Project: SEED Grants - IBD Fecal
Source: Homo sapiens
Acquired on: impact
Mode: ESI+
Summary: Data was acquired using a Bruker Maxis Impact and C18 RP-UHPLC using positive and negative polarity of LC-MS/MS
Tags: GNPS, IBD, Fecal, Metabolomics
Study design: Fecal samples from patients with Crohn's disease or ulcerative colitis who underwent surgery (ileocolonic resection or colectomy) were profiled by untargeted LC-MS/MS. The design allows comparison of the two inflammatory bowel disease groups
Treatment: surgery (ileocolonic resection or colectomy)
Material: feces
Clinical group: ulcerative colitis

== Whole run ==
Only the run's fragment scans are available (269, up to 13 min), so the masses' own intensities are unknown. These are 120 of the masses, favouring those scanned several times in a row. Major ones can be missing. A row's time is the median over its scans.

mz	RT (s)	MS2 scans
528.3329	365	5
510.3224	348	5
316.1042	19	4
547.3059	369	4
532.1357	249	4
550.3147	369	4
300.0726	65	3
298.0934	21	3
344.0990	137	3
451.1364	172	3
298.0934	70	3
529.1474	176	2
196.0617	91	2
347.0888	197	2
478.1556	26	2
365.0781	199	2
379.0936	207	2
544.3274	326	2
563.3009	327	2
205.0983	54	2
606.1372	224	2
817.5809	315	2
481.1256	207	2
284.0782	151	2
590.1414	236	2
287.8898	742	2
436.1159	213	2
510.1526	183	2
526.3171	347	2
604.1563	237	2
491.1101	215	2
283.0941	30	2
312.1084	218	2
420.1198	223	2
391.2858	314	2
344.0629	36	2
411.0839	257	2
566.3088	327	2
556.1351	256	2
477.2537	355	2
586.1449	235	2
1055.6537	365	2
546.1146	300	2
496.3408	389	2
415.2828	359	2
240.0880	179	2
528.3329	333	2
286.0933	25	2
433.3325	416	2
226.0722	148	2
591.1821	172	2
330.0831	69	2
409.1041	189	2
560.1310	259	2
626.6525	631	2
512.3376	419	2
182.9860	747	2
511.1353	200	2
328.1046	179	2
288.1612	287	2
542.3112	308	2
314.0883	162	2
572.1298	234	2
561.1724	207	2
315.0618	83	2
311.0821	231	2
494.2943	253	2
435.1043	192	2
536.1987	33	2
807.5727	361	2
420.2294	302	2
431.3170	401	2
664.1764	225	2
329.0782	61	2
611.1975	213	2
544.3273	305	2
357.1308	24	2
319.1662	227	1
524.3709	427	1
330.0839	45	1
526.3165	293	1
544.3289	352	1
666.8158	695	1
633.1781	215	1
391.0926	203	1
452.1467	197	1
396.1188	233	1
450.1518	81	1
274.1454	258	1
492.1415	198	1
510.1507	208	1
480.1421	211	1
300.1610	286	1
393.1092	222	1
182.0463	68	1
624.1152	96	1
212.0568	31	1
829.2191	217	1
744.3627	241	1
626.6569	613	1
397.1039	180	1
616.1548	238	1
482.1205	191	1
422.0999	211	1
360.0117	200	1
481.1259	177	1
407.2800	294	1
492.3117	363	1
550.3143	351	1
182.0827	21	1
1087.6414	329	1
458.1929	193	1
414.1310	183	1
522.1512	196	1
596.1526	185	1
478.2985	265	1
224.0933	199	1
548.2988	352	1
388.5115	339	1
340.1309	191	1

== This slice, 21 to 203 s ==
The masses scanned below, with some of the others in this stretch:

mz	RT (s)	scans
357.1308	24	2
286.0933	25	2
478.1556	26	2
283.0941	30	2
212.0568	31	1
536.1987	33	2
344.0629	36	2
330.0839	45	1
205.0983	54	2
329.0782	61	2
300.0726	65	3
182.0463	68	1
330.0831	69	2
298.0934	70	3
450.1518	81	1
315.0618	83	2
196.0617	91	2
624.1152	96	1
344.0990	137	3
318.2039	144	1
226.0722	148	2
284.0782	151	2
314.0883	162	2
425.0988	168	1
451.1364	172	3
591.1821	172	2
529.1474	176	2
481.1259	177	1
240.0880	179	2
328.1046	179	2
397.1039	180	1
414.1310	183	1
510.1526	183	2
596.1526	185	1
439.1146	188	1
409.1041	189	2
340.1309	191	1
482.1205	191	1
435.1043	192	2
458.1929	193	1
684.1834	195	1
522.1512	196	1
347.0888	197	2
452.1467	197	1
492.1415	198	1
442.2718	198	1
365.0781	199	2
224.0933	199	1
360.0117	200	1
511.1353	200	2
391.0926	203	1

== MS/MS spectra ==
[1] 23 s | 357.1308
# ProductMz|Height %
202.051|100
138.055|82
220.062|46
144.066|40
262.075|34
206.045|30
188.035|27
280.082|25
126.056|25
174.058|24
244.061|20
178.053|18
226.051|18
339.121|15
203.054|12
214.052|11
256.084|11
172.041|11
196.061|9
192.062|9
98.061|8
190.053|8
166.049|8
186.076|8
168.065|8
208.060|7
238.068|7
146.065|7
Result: Composition C15H21N2O8+; not identified further. Another ion of the same compound would help confirm this. Confidence 0.93.
Peaks: 98.061: C5H8NO+; 126.056: C6H8NO2+; 138.055: C7H8NO2+; 144.066: C6H10NO3+; 168.065: C8H10NO3+; 172.041: C10H6NO2+; 174.058: C10H8NO2+; 186.076: C8H12NO4+; 188.035: C10H6NO3+; 196.061: C9H10NO4+; 206.045: C10H8NO4+; 214.052: C12H8NO3+; 220.062: C11H10NO4+; 226.051: C13H8NO3+; 244.061: C13H10NO4+; 256.084: C11H14NO6+; 262.075: C13H12NO5+; 280.082: C13H14NO6+; 339.121: C15H19N2O7+

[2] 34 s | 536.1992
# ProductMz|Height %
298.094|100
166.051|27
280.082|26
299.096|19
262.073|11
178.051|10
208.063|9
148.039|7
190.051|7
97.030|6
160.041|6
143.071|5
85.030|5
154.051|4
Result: By mass alone: 97.030 C5H5O2+. Candidate ion formulas, none certain: C26H34NO9S+, score 0.14. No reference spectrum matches.

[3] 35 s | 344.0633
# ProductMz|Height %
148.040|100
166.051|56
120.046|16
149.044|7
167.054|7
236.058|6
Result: Candidate ion formulas, none certain: C14H18NO5S2+, score 0.09. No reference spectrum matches.

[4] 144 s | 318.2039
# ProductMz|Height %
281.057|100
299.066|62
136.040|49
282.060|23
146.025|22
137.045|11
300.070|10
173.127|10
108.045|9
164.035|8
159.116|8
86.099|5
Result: Ion formula probably C14H28N3O5+. The call may need more than this one scan. Much of the strong signal is not assigned to this ion.

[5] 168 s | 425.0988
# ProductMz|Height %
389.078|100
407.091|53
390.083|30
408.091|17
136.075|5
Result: Losses from the precursor: H2O to 407.091, 2 H2O to 389.078. Candidate ion formulas, none certain: C19H18N2NaO8+, score 0.11. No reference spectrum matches.

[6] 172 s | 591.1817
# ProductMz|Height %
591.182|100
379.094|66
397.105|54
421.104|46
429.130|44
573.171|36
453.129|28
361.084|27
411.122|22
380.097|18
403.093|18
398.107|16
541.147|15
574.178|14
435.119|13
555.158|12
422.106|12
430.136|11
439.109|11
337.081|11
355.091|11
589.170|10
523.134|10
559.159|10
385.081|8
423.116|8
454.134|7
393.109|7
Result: Losses from the precursor: H2O to 573.171, CH4O to 559.159, C6H10O5 to 429.130, C6H12O6 to 411.122. Candidate ion formulas, none certain: C31H31N2O8S+, score 0.14; C34H27N2O8+, score 0.08. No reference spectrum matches.

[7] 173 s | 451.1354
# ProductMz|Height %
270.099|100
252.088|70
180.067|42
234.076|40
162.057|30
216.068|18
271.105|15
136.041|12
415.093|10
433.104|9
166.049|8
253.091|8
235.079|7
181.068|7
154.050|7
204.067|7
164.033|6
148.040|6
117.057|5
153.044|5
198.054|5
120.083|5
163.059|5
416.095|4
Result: Candidate ion formulas, none certain: C20H23N2O10+, score 0.19. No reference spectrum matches.

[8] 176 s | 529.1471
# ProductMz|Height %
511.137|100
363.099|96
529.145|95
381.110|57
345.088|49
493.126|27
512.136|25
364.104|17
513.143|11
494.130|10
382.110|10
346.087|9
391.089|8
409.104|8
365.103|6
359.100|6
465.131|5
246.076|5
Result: Losses from the precursor: H2O to 511.137, 2 H2O to 493.126. Candidate ion formulas, none certain: C25H25N2O11+, score 0.40. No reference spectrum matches.

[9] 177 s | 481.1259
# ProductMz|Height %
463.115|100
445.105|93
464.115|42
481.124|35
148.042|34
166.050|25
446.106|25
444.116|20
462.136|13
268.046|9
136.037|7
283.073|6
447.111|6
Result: Losses from the precursor: H2O to 463.115, 2 H2O to 445.105. Formula: undetermined. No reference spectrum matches.

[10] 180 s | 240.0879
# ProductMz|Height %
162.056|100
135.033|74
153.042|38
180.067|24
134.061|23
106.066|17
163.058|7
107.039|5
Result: Likely formula C11H13NO5 ([M+H]+, ion C11H14NO5+). Confidence 1.00.
Peaks: 106.066: C7H8N+; 134.061: C8H8NO+; 162.056: C9H8NO2+; 180.067: C9H10NO3+

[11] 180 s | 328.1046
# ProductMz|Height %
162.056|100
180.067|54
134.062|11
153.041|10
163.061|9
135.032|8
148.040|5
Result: Likely formula C14H17NO8 ([M+H]+, ion C14H18NO8+). Confidence 0.96.
Peaks: 134.062: C8H8NO+; 148.040: C8H6NO2+; 153.041: C4H9O6+; 162.056: C9H8NO2+; 180.067: C9H10NO3+

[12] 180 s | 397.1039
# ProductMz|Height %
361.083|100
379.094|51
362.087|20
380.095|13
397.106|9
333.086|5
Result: Losses from the precursor: H2O to 379.094, 2 H2O to 361.083. Formula: undetermined. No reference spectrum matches.

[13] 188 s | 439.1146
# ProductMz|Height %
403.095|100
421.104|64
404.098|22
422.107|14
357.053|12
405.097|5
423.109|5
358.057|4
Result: Losses from the precursor: H2O to 421.104, 2 H2O to 403.095. Candidate ion formulas, none certain: C17H19N4O10+, score 0.08. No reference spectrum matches.

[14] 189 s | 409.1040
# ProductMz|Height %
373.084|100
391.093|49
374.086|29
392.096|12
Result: C19H19F2N2O4S+ fits the precursor's mass; [M+H]+ of C19H18F2N2O4S. Structure not assigned.
Peaks: 373.084: C19H15F2N2O2S+; 391.093: C19H17F2N2O3S+

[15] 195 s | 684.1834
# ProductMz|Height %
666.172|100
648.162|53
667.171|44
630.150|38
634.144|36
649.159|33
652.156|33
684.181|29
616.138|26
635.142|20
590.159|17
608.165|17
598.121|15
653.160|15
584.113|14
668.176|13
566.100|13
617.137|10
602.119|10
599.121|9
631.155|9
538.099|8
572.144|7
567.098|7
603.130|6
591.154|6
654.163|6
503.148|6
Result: Losses from the precursor: H2O to 666.172, CH4O to 652.156, 2 H2O to 648.162. Formula: undetermined. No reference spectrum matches.

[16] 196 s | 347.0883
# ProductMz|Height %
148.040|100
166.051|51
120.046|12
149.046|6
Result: Likely formula C16H14N2O7 ([M+H]+, ion C16H15N2O7+). Confidence 0.98.
Peaks: 120.046: C7H6NO+; 148.040: C8H6NO2+; 166.051: C8H8NO3+

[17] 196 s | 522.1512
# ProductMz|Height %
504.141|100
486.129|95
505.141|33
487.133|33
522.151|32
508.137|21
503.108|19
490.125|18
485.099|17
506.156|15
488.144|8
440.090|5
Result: Losses from the precursor: H2O to 504.141, CH4O to 490.125, 2 H2O to 486.129. Formula: undetermined. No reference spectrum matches.

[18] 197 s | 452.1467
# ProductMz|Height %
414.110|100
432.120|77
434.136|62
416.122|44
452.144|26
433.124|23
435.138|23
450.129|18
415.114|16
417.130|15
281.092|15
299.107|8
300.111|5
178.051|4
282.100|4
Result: Losses from the precursor: H2O to 434.136. Candidate ion formulas, none certain: C24H20F2N3O4+, score 0.25; C21H23N3NaO7+, score 0.09. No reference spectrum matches.

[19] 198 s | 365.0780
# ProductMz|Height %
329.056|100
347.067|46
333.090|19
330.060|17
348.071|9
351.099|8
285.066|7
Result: Likely formula C17H14N2O6 ([M+Na]+, ion C17H14N2NaO6+). Another ion of the same compound would help confirm this. Confidence 0.75.
Peaks: 285.066: C16H10N2NaO2+; 347.067: C17H12N2NaO5+

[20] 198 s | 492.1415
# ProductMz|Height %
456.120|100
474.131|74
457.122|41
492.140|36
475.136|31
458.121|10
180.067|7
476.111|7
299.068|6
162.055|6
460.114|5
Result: Losses from the precursor: H2O to 474.131, 2 H2O to 456.120. Formula: undetermined. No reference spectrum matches.

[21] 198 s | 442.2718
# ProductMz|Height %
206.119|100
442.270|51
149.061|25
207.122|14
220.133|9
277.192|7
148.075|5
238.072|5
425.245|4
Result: Likely formula C25H35N3O4 ([M+H]+, ion C25H36N3O4+). Confidence 0.97.
Peaks: 149.061: C9H9O2+; 206.119: C12H16NO2+; 220.133: C8H18N3O4+; 277.192: C16H25N2O2+; 425.245: C25H33N2O4+; 442.270: C25H36N3O4+ (precursor)
Candidates for C25H35N3O4 [M+H]+, with the chance of each: O=C(CCc1ccccc1O)NCCCCNCCCNC(=O)CCc1ccccc1O (in silico) (0.14); not listed (0.86)

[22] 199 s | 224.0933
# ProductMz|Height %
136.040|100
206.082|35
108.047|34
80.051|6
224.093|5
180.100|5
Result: Likely formula C11H13NO4 ([M+H]+, ion C11H14NO4+). Confidence 0.99. Class: Benzene and substituted derivatives.
Peaks: 80.051: C5H6N+; 108.047: C6H6NO+; 136.040: C7H6NO2+; 206.082: C11H12NO3+; 224.093: C11H14NO4+ (precursor)
Candidates for C11H13NO4 [M+H]+, with the chance of each: 5-(butanoylamino)-2-hydroxybenzoic acid, CCCC(=O)Nc1ccc(O)c(C(=O)O)c1 (0.48); 2-hydroxy-5-(2-methylpropanoylamino)benzoic acid, CC(C)C(=O)Nc1ccc(O)c(C(=O)O)c1 (0.06); not listed (0.46)

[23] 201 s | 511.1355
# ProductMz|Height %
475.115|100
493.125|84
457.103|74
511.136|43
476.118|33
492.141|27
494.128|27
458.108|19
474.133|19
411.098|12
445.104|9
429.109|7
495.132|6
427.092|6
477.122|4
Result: Formula C18H19FN8O9 ([M+H]+), rings plus double bonds: 13. No structure assigned.
Peaks: 445.104: C17H14FN8O6+; 457.103: C18H14FN8O6+; 475.115: C18H16FN8O7+; 493.125: C18H18FN8O8+; 511.136: C18H20FN8O9+ (precursor)

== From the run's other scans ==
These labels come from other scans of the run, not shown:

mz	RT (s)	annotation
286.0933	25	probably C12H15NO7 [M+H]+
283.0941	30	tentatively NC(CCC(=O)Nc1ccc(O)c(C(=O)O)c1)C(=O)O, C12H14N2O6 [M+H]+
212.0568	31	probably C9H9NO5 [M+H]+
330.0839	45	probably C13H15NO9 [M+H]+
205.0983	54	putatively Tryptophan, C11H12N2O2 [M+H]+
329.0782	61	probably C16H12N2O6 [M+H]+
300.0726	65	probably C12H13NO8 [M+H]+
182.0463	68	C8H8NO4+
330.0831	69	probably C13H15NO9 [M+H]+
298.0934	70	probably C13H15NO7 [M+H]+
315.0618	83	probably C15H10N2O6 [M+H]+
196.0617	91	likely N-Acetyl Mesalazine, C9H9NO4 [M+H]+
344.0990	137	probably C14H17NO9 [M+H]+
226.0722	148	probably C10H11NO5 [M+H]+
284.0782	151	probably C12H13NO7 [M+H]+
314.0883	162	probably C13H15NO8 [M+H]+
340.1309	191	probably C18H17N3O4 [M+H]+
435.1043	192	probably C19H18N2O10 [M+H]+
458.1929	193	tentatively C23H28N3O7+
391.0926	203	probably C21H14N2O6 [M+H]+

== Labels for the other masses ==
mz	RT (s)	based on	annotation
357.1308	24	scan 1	probably C15H21N2O8+
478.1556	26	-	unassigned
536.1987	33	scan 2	unassigned
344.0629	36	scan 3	unassigned
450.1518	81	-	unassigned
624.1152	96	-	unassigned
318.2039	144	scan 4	tentatively C14H28N3O5+ (the spectrum may be mixed)
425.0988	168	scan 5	unassigned
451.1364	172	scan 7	unassigned
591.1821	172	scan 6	unassigned
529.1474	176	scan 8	unassigned
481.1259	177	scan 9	unassigned
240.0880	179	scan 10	probably C11H13NO5 [M+H]+
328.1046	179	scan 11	probably C14H17NO8 [M+H]+
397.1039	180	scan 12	unassigned
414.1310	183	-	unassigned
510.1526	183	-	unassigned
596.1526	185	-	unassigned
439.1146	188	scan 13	unassigned
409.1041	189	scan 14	probably C19H18F2N2O4S [M+H]+
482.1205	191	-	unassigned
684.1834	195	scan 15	unassigned
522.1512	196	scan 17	unassigned
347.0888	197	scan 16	probably C16H14N2O7 [M+H]+
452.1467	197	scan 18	unassigned
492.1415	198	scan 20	unassigned
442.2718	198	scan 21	probably C25H35N3O4 [M+H]+
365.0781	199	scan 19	probably C17H14N2O6 [M+Na]+
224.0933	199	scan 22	probably C11H13NO4 [M+H]+
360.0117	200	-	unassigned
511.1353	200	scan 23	probably C18H19FN8O9 [M+H]+